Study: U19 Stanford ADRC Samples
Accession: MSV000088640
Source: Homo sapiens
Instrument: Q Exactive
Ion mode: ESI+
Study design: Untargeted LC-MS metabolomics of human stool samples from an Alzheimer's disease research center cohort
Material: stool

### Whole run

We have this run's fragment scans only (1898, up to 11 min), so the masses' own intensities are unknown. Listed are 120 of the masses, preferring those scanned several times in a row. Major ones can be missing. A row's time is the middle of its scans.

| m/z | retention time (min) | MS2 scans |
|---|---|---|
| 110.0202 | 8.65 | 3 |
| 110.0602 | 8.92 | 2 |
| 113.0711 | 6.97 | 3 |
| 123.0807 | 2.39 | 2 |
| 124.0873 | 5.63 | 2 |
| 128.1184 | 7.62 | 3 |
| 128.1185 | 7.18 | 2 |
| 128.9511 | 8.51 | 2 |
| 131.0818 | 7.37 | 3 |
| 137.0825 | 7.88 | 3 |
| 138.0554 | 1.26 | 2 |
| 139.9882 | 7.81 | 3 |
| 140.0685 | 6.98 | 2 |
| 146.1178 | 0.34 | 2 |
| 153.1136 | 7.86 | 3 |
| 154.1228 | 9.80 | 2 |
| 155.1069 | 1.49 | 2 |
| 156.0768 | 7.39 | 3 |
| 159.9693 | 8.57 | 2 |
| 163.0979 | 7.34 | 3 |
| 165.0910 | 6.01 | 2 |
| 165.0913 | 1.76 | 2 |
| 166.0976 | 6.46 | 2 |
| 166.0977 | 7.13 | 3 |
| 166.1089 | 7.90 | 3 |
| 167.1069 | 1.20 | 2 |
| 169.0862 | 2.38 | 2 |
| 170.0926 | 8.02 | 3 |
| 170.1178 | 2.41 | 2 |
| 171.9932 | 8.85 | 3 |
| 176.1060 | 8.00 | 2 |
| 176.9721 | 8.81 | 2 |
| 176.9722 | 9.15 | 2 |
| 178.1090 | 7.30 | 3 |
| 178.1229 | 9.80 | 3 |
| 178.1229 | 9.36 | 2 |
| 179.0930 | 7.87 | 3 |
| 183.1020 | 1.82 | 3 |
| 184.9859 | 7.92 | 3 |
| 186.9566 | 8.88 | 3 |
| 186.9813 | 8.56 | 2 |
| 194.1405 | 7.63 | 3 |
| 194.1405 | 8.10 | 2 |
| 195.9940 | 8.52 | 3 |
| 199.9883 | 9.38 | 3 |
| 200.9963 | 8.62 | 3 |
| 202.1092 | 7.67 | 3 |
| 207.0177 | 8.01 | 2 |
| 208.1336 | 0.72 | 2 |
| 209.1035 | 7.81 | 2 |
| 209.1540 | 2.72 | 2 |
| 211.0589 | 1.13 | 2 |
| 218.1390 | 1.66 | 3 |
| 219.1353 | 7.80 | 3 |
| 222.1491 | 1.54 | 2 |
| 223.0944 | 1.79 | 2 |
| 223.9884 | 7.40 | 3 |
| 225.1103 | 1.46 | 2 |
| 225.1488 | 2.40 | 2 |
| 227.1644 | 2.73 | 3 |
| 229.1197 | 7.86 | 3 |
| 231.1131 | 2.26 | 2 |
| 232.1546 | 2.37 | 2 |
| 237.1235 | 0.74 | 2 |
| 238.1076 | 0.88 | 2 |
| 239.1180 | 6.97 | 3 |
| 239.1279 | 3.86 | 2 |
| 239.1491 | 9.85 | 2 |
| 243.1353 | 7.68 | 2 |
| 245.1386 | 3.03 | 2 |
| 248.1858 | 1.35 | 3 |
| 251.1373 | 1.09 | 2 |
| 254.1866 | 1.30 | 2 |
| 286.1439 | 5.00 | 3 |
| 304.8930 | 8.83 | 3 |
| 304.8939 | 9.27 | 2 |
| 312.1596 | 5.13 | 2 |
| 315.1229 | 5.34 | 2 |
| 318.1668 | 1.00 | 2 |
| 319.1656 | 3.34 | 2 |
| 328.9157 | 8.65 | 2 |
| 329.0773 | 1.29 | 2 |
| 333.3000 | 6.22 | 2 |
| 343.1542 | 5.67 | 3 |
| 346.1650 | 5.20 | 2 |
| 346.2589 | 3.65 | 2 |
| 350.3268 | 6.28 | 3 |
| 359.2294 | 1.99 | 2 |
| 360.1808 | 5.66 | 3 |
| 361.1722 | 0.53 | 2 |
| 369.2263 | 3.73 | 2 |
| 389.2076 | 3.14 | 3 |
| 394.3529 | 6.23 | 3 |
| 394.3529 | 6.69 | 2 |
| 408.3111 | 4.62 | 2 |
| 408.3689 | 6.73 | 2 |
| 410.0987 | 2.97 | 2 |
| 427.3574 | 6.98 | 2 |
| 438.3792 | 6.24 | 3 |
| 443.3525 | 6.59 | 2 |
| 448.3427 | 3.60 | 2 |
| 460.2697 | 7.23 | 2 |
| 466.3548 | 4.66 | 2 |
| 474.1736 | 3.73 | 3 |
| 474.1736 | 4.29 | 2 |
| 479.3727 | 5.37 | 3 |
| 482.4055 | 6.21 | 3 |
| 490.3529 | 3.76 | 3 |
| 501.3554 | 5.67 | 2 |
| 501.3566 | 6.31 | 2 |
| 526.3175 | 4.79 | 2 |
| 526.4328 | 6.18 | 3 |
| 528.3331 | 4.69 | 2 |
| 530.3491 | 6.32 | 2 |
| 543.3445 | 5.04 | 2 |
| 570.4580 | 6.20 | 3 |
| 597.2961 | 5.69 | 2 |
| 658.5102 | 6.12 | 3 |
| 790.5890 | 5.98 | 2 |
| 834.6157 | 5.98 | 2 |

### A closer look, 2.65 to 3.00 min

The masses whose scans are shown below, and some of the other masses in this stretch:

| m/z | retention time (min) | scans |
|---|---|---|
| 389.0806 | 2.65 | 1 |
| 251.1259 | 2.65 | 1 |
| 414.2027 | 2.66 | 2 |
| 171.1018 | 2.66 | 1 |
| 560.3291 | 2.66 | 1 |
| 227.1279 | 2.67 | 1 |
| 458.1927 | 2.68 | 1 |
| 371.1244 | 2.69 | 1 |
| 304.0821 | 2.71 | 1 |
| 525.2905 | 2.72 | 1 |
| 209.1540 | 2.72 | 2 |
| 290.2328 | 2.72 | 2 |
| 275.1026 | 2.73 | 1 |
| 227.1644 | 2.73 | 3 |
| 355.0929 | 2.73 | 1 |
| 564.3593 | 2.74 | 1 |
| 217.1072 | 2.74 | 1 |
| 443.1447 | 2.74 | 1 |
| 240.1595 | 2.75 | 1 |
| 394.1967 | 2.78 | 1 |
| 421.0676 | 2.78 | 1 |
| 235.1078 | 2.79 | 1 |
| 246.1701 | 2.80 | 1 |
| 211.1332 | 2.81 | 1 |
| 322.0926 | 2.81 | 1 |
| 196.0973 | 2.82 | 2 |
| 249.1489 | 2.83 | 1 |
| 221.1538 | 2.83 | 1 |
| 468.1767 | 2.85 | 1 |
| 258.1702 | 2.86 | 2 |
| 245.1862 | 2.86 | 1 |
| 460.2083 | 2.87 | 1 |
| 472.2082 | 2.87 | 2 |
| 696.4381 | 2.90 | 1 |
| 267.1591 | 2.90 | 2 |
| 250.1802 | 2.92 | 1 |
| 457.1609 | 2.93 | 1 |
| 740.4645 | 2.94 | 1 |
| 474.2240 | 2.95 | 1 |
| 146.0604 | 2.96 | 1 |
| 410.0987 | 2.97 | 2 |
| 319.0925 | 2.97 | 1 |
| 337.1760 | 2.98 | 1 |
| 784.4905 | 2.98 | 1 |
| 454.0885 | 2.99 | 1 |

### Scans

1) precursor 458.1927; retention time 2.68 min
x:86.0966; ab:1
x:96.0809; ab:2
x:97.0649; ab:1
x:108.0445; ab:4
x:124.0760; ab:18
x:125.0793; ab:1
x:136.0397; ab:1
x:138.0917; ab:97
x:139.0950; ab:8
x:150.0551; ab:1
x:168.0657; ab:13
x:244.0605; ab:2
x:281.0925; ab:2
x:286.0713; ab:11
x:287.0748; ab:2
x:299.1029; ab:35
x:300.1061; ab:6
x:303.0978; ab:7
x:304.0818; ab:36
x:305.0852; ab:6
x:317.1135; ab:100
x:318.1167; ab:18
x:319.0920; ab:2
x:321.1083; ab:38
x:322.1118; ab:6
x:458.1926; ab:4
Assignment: Best ion formula, uncertain: C23H28N3O7+. (p = 0.82).
Assigned peaks:
108.0445 = C6H6NO+
124.0760 = C7H10NO+
138.0917 = C8H12NO+
168.0657 = C8H10NO3+
286.0713 = C15H12NO5+
299.1029 = C16H15N2O4+
303.0978 = C15H15N2O5+
304.0818 = C15H14NO6+
317.1135 = C16H17N2O5+
321.1083 = C15H17N2O6+
458.1926 = C23H28N3O7+ (precursor)

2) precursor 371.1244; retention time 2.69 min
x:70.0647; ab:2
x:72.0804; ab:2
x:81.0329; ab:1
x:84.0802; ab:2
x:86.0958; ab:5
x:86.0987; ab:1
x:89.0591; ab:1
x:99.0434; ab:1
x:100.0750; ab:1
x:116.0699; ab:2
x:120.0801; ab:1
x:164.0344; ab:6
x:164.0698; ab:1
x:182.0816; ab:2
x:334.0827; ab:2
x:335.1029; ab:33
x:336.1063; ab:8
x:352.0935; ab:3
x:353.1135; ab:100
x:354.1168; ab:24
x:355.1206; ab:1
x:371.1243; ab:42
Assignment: Losses from the precursor: H2O to 353.1135, 2 H2O to 335.1029.

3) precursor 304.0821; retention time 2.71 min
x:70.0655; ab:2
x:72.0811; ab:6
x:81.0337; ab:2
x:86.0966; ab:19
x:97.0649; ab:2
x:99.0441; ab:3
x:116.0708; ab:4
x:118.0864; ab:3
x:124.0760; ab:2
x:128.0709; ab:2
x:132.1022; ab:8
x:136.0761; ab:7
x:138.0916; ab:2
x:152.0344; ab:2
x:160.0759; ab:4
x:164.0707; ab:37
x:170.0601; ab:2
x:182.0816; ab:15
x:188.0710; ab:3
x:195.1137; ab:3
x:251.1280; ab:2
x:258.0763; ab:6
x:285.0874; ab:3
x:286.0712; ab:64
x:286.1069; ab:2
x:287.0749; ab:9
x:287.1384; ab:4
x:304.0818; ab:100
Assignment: Best ion formula, uncertain: C15H14NO6+. A better scan would help confirm this. (p = 0.88).
Assigned peaks:
99.0441 = C5H7O2+
136.0761 = C8H10NO+
160.0759 = C10H10NO+
164.0707 = C9H10NO2+
188.0710 = C11H10NO2+
258.0763 = C14H12NO4+ (loss of CH2O2)
286.0712 = C15H12NO5+ (loss of H2O)
304.0818 = C15H14NO6+ (precursor)

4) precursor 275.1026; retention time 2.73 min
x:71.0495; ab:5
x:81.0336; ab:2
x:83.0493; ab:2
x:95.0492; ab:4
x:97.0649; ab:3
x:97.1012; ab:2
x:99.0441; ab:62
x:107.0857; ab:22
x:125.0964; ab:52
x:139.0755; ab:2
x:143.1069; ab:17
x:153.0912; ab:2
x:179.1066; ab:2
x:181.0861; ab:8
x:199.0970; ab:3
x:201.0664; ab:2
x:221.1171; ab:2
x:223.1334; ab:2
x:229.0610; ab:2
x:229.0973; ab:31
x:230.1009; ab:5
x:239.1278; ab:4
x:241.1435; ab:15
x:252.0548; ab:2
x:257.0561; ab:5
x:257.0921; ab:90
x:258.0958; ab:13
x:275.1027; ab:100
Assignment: Best ion formula, uncertain: C14H15N2O4+. (p = 0.65).
Assigned peaks:
71.0495 = C4H7O+
95.0492 = C6H7O+
99.0441 = C5H7O2+
107.0857 = C8H11+
181.0861 = C10H13O3+ (loss of C4H2N2O)
229.0973 = C13H13N2O2+ (loss of CH2O2)
257.0921 = C14H13N2O3+ (loss of H2O)
275.1027 = C14H15N2O4+ (precursor)

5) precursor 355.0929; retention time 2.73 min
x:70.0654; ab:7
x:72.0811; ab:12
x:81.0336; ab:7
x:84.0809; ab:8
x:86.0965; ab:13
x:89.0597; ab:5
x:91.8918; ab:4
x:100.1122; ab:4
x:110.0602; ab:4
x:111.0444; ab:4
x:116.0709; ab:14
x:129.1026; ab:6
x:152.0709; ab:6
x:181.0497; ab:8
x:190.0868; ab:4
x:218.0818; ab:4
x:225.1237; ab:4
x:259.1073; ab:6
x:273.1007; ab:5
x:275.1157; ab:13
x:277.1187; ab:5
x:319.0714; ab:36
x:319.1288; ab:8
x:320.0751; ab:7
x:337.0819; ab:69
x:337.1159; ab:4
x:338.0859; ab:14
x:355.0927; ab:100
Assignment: Best ion formula, uncertain: C18H15N2O6+. (p = 0.57).
Assigned peaks:
70.0654 = C4H8N+
81.0336 = C5H5O+
110.0602 = C6H8NO+
111.0444 = C6H7O2+
152.0709 = C8H10NO2+
181.0497 = C9H9O4+
218.0818 = C12H12NO3+
319.0714 = C18H11N2O4+ (loss of 2 H2O)
337.0819 = C18H13N2O5+ (loss of H2O)
355.0927 = C18H15N2O6+ (precursor)

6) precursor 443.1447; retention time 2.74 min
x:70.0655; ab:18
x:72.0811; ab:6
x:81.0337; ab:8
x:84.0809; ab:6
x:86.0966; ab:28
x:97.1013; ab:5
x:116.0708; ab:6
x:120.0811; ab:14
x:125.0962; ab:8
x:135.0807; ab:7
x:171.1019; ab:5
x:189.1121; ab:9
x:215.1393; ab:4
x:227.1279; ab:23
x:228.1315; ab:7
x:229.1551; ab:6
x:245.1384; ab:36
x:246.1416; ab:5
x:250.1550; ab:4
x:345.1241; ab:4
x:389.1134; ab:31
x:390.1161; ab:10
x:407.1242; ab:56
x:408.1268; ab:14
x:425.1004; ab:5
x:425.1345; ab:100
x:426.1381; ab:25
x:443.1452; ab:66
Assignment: Losses from the precursor: H2O to 425.1345, 2 H2O to 407.1242, 3 H2O to 389.1134. Ranked ion formulas (unconfirmed): C22H23N2O8+ 0.70. Top candidate: [M+H]+ of C22H22N2O8. Assuming C22H23N2O8+: fragments: 425.1345 C22H21N2O7+, 407.1242 C22H19N2O6+, 389.1134 C22H17N2O5+, 171.1019 C9H15O3+, 135.0807 C9H11O+, 125.0962 C8H13O+, 120.0811 C8H10N+, 116.0708 C5H10NO2+, 97.1013 C7H13+, 86.0966 C5H12N+, 84.0809 C5H10N+, 81.0337 C5H5O+, 72.0811 C4H10N+, 70.0655 C4H8N+.

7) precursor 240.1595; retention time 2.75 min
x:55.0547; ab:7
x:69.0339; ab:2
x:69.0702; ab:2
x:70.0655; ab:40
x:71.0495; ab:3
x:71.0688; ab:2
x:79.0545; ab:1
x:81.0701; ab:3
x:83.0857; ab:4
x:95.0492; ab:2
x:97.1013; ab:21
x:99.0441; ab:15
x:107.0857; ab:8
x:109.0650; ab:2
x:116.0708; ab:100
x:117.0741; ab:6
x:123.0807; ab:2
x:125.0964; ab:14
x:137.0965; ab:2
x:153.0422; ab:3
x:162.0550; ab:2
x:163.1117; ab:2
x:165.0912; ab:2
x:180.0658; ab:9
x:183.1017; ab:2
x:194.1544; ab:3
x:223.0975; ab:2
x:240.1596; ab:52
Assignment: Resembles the [M+H-H2O]+ spectrum of 3-hydroxylauroyl proline (CCCCCCCCCC(O)CC(=O)N1CCCC1C(=O)O, m/z 296.2220); the precursor differs by -C4H8. (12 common, 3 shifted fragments) Ion formula C13H22NO3+. The formula is firmer than the structure.
Assigned peaks:
55.0547 = C4H7+
69.0702 = C5H9+
70.0655 = C4H8N+
79.0545 = C6H7+
81.0701 = C6H9+
83.0857 = C6H11+
97.1013 = C7H13+
107.0857 = C8H11+
116.0708 = C5H10NO2+
125.0964 = C8H13O+
194.1544 = C12H20NO+ (loss of CH2O2)
240.1596 = C13H22NO3+ (precursor)

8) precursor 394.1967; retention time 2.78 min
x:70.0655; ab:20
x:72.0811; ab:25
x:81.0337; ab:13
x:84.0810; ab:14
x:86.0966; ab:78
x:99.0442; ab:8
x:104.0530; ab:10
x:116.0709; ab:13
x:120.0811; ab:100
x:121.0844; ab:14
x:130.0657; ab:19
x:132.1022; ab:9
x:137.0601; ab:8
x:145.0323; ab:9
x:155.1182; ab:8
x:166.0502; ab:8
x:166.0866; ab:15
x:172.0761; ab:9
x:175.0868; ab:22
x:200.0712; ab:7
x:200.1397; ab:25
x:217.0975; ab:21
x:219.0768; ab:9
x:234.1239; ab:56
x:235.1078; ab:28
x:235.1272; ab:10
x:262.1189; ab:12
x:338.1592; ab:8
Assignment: Best ion formula, uncertain: C19H28N3O6+. A better scan would help confirm this. (p = 0.62).
Assigned peaks:
70.0655 = C4H8N+
72.0811 = C4H10N+
81.0337 = C5H5O+
84.0810 = C5H10N+
86.0966 = C5H12N+
99.0442 = C5H7O2+
116.0709 = C5H10NO2+
120.0811 = C8H10N+
130.0657 = C9H8N+
132.1022 = C6H14NO2+
137.0601 = C8H9O2+
155.1182 = C8H15N2O+
166.0502 = C8H8NO3+
166.0866 = C9H12NO2+
172.0761 = C11H10NO+
175.0868 = C10H11N2O+
200.0712 = C12H10NO2+
200.1397 = C9H18N3O2+
217.0975 = C12H13N2O2+
219.0768 = C11H11N2O3+
234.1239 = C12H16N3O2+
235.1078 = C12H15N2O3+
262.1189 = C13H16N3O3+
Chance of each structure for C19H27N3O6 [M+H]+:
Asp-Ile-Phe, CCC(C)C(NC(=O)C(N)CC(=O)O)C(=O)NC(Cc1ccccc1)C(=O)O: 0.28
Asp-Leu-Phe, CC(C)CC(NC(=O)C(N)CC(=O)O)C(=O)NC(Cc1ccccc1)C(=O)O: 0.04
not listed: 0.68

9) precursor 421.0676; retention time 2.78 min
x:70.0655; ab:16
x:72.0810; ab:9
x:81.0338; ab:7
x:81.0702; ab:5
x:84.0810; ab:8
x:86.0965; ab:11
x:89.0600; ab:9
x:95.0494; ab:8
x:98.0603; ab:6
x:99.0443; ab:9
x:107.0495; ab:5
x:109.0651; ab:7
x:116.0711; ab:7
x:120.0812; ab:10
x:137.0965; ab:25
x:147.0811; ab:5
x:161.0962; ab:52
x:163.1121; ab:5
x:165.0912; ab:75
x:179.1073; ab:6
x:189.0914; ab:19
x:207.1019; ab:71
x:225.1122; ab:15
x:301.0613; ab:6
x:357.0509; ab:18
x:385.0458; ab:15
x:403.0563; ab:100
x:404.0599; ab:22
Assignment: Losses from the precursor: H2O to 403.0563, 2 H2O to 385.0458, CH2O2 + H2O to 357.0509. Low-mass fragments fit 163.1121 C11H15O+, 137.0965 C9H13O+, 120.0812 C8H10N+, 116.0711 C5H10NO2+, 109.0651 C7H9O+, 107.0495 C7H7O+, 99.0443 C5H7O2+, 98.0603 C5H8NO+, 95.0494 C6H7O+, 89.0600 C4H9O2+, 86.0965 C5H12N+, 84.0810 C5H10N+, 81.0338 C5H5O+, 72.0810 C4H10N+, 70.0655 C4H8N+. Commonly read as 70.0655 (proline immonium), though other structures fit. Ranked ion formulas (unconfirmed): C13H19N4O8P2+ 0.45.

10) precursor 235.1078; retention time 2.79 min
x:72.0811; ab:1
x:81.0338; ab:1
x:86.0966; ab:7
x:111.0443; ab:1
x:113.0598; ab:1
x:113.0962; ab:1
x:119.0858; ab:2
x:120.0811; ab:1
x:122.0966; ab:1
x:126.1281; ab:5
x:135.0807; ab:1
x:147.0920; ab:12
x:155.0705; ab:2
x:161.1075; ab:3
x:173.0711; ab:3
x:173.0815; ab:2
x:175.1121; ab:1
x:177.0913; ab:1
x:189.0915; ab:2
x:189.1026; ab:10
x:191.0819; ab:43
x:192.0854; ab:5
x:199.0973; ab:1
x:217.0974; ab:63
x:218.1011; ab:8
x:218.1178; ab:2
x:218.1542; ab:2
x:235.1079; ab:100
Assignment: Ion formula C12H15N2O3+; adduct and structure open. (p = 1.00).
Assigned peaks:
147.0920 = C9H11N2+ (loss of C3H4O3)
161.1075 = C10H13N2+ (loss of C2H2O3)
173.0711 = C10H9N2O+ (loss of C2H6O2)
189.1026 = C11H13N2O+ (loss of CH2O2)
191.0819 = C10H11N2O2+ (loss of C2H4O)
217.0974 = C12H13N2O2+ (loss of H2O)
235.1079 = C12H15N2O3+ (precursor)

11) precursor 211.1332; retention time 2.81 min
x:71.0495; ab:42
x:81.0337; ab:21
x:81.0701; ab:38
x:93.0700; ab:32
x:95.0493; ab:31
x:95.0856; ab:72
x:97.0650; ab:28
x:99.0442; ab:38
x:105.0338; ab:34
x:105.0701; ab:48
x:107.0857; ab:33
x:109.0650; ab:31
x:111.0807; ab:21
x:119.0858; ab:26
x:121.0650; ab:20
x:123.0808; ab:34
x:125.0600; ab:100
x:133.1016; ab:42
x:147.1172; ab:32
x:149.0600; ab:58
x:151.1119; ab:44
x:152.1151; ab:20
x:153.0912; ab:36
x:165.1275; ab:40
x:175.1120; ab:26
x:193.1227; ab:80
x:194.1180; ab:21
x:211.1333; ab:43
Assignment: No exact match. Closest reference: 2-(6-hydroxy-6-methyloctyl)-2H-furan-5-one, CCC(C)(O)CCCCCC1C=CC(=O)O1 ([M+H-H2O]+ 209.1536), shifted by +1.9793 (+O -CH2). (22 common, 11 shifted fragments) Ion formula C12H19O3+. Treat the relationship as a lead only.
Assigned peaks:
71.0495 = C4H7O+
81.0337 = C5H5O+
81.0701 = C6H9+
93.0700 = C7H9+
95.0493 = C6H7O+
95.0856 = C7H11+
97.0650 = C6H9O+
99.0442 = C5H7O2+
105.0701 = C8H9+
107.0857 = C8H11+
109.0650 = C7H9O+
111.0807 = C7H11O+
119.0858 = C9H11+ (loss of C3H8O3)
121.0650 = C8H9O+ (loss of C4H10O2)
123.0808 = C8H11O+ (loss of C4H8O2)
125.0600 = C7H9O2+ (loss of C5H10O)
133.1016 = C10H13+ (loss of C2H6O3)
147.1172 = C11H15+ (loss of CH2O2 + H2O)
151.1119 = C10H15O+ (loss of C2H4O2)
153.0912 = C9H13O2+ (loss of C3H6O)
165.1275 = C11H17O+ (loss of CH2O2)
175.1120 = C12H15O+ (loss of 2 H2O)
193.1227 = C12H17O2+ (loss of H2O)
211.1333 = C12H19O3+ (precursor)

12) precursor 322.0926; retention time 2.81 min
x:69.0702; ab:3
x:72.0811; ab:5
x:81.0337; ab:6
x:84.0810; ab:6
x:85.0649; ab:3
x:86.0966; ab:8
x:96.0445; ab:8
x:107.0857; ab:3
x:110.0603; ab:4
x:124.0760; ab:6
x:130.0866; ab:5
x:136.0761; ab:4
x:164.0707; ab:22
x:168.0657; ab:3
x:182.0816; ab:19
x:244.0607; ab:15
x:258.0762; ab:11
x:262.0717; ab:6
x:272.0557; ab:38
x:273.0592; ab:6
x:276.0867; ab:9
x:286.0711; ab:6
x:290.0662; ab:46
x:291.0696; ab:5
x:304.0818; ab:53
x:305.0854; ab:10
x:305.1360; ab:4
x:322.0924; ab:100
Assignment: Ion formula C15H16NO7+; adduct and structure open. (p = 0.99).
Assigned peaks:
69.0702 = C5H9+
72.0811 = C4H10N+
81.0337 = C5H5O+
84.0810 = C5H10N+
85.0649 = C5H9O+
96.0445 = C5H6NO+
107.0857 = C8H11+
110.0603 = C6H8NO+
124.0760 = C7H10NO+
136.0761 = C8H10NO+
164.0707 = C9H10NO2+
168.0657 = C8H10NO3+
182.0816 = C9H12NO3+
244.0607 = C13H10NO4+ (loss of C2H6O3)
258.0762 = C14H12NO4+ (loss of CH2O2 + H2O)
262.0717 = C13H12NO5+ (loss of C2H4O2)
272.0557 = C14H10NO5+
276.0867 = C14H14NO5+ (loss of CH2O2)
286.0711 = C15H12NO5+ (loss of 2 H2O)
290.0662 = C14H12NO6+ (loss of CH4O)
304.0818 = C15H14NO6+ (loss of H2O)
322.0924 = C15H16NO7+ (precursor)

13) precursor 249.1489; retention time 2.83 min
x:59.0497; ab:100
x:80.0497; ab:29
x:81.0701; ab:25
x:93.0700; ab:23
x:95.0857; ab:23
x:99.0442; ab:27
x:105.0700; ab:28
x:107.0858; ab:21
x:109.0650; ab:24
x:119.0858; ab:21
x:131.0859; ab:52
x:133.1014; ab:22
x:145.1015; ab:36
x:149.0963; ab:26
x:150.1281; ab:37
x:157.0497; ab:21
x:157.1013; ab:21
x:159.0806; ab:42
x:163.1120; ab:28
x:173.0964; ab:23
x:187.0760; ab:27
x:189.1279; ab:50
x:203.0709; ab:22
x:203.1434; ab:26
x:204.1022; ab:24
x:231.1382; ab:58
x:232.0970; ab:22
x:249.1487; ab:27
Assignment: Ion formula C15H21O3+; adduct and structure open. A better scan would help confirm this. (p = 0.95).
Assigned peaks:
59.0497 = C3H7O+
81.0701 = C6H9+
93.0700 = C7H9+
95.0857 = C7H11+
99.0442 = C5H7O2+
105.0700 = C8H9+
107.0858 = C8H11+
109.0650 = C7H9O+
119.0858 = C9H11+
131.0859 = C10H11+
133.1014 = C10H13+
145.1015 = C11H13+
149.0963 = C10H13O+
157.1013 = C12H13+ (loss of C3H8O3)
159.0806 = C11H11O+ (loss of C4H10O2)
163.1120 = C11H15O+ (loss of C4H6O2)
173.0964 = C12H13O+ (loss of C3H8O2)
187.0760 = C12H11O2+
189.1279 = C13H17O+ (loss of C2H4O2)
203.1434 = C14H19O+ (loss of CH2O2)
231.1382 = C15H19O2+ (loss of H2O)
249.1487 = C15H21O3+ (precursor)

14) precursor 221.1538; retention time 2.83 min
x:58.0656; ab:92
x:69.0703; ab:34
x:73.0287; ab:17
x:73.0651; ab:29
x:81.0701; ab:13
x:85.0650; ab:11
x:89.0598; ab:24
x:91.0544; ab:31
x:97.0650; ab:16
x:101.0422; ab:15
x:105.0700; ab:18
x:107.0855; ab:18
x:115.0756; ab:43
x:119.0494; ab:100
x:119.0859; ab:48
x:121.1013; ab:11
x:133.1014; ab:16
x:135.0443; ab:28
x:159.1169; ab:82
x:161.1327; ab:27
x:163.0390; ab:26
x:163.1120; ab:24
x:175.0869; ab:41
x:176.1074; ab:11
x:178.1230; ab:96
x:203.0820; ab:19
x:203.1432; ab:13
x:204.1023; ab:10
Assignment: Ion C14H21O2+, likely [M+H]+ of C14H20O2; structure open. (p = 0.94).
Assigned peaks:
69.0703 = C5H9+
73.0287 = C3H5O2+
73.0651 = C4H9O+
81.0701 = C6H9+
85.0650 = C5H9O+
91.0544 = C7H7+
97.0650 = C6H9O+
105.0700 = C8H9+
107.0855 = C8H11+
115.0756 = C6H11O2+
119.0494 = C8H7O+
119.0859 = C9H11+
121.1013 = C9H13+
133.1014 = C10H13+ (loss of C4H8O2)
135.0443 = C8H7O2+ (loss of C6H14)
159.1169 = C12H15+ (loss of C2H6O2)
161.1327 = C12H17+ (loss of C2H4O2)
163.1120 = C11H15O+ (loss of C3H6O)
203.1432 = C14H19O+ (loss of H2O)

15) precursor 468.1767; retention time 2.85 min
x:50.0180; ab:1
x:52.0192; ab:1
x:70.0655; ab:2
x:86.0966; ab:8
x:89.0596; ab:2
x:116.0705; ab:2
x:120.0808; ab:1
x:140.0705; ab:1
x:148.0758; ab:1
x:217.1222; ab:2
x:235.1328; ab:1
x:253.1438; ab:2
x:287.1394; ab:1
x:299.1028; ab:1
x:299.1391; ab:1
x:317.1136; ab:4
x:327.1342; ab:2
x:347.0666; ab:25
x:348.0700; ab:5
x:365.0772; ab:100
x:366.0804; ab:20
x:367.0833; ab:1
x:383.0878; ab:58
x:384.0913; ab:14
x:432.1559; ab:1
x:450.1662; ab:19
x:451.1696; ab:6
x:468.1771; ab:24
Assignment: Losses from the precursor: H2O to 450.1662. Ranked ion formulas (unconfirmed): C24H26N3O7+ 0.76. Top candidate: [M+H]+ of C24H25N3O7. Assuming C24H26N3O7+: fragments: 450.1662 C24H24N3O6+, 383.0878 C19H15N2O7+, 365.0772 C19H13N2O6+, 86.0966 C5H12N+.

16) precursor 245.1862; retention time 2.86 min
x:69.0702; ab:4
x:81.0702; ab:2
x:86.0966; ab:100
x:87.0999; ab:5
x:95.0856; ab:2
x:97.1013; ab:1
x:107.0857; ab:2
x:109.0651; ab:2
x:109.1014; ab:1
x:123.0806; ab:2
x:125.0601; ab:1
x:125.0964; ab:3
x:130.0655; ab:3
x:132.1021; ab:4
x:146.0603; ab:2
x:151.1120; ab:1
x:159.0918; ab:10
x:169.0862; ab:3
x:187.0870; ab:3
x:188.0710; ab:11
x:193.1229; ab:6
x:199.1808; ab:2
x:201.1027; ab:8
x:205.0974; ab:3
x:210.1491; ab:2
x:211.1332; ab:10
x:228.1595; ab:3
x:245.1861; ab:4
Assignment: Ion C12H25N2O3+, likely [M+H]+ of C12H24N2O3; structure open. (p = 0.92). Class: Carboxylic acids and derivatives.
Assigned peaks:
69.0702 = C5H9+
86.0966 = C5H12N+
245.1861 = C12H25N2O3+ (precursor)
Chance of each structure for C12H24N2O3 [M+H]+:
Isoleucylisoleucine, CCC(C)C(N)C(=O)NC(C(=O)O)C(C)CC: 0.06
Leucylleucine, CC(C)CC(N)C(=O)NC(CC(C)C)C(=O)O: 0.05
H-Leu-Ile-OH, CCC(C)C(NC(=O)C(N)CC(C)C)C(=O)O: 0.05
H-Ile-Leu-OH, CCC(C)C(N)C(=O)NC(CC(C)C)C(=O)O: 0.04
not listed: 0.80

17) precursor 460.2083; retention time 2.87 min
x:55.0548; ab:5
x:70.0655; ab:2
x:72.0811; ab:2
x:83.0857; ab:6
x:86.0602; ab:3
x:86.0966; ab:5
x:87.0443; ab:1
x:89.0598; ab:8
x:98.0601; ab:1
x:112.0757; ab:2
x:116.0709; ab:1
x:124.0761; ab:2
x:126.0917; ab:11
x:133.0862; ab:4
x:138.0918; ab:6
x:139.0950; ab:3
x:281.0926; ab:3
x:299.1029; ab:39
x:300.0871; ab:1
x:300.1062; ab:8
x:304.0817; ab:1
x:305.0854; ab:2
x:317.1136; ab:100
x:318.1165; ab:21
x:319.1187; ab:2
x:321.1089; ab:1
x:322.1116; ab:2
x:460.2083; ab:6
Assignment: Best ion formula, uncertain: C23H30N3O7+. (p = 0.73).
Assigned peaks:
55.0548 = C4H7+
83.0857 = C6H11+
86.0966 = C5H12N+
89.0598 = C4H9O2+
126.0917 = C7H12NO+
133.0862 = C6H13O3+
138.0918 = C8H12NO+
299.1029 = C16H15N2O4+
317.1136 = C16H17N2O5+
460.2083 = C23H30N3O7+ (precursor)

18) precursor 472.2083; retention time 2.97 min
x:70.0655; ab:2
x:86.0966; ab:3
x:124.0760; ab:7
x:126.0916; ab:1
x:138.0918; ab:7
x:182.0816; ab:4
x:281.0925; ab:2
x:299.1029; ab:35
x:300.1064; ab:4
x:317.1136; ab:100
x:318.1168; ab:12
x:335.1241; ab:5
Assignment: Best ion formula, uncertain: C24H30N3O7+. (p = 0.51).
Assigned peaks:
124.0760 = C7H10NO+
138.0918 = C8H12NO+
299.1029 = C16H15N2O4+
317.1136 = C16H17N2O5+
335.1241 = C16H19N2O6+

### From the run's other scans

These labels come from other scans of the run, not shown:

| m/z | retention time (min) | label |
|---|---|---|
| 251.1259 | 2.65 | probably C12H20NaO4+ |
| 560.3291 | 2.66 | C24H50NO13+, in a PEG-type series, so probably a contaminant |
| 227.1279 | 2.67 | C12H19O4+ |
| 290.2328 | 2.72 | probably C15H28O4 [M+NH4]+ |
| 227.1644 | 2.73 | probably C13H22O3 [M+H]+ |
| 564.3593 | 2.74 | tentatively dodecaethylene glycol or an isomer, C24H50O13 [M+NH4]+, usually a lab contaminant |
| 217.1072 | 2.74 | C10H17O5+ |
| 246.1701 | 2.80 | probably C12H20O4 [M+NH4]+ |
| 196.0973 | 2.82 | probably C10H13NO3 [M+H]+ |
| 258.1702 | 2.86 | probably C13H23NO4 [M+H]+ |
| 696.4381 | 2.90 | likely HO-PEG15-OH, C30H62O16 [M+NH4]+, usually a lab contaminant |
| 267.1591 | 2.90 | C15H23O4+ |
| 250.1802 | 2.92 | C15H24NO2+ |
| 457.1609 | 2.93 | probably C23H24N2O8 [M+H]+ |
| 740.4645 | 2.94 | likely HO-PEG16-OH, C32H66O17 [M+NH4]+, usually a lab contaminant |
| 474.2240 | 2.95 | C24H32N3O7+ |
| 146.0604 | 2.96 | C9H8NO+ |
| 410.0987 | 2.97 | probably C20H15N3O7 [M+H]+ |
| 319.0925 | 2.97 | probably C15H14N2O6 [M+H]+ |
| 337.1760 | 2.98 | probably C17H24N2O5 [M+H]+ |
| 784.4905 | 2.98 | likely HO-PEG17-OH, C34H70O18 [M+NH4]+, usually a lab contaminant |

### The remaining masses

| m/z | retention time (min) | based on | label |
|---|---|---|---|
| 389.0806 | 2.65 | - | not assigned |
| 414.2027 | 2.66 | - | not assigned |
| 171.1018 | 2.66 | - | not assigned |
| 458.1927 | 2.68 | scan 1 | tentatively C23H28N3O7+ |
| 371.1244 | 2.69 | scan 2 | not assigned |
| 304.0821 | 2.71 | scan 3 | tentatively C15H14NO6+ |
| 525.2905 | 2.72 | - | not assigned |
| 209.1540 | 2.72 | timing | probably [M+H-H2O]+ of the molecule that gives 227.1644 (C13H22O3) |
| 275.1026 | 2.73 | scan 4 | tentatively C14H15N2O4+ |
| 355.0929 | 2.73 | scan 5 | tentatively C18H15N2O6+ |
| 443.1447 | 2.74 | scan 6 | not assigned |
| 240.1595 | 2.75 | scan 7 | C13H22NO3+ |
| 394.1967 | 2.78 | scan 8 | tentatively C19H28N3O6+ |
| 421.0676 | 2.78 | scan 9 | not assigned |
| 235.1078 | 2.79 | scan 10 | C12H15N2O3+ |
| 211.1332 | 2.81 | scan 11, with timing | probably [M+H-H2O]+ of the molecule that gives 246.1701 (C12H20O4) |
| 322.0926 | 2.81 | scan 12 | C15H16NO7+ |
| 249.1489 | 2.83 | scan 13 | probably C15H21O3+ |
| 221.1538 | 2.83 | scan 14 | probably C14H20O2 [M+H]+ |
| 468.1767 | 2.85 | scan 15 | not assigned |
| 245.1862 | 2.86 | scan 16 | probably C12H24N2O3 [M+H]+ |
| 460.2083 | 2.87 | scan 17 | tentatively C23H30N3O7+ |
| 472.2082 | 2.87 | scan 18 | tentatively C24H30N3O7+ |
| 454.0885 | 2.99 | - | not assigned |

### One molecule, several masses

- At 2.73 min, 2 masses probably come from one molecule, C13H22O3: 227.1644 [M+H]+ and 209.1540 [M+H-H2O]+.
- At 2.80 min, 2 masses probably come from one molecule, C12H20O4: 246.1701 [M+NH4]+ and 211.1332 [M+H-H2O]+.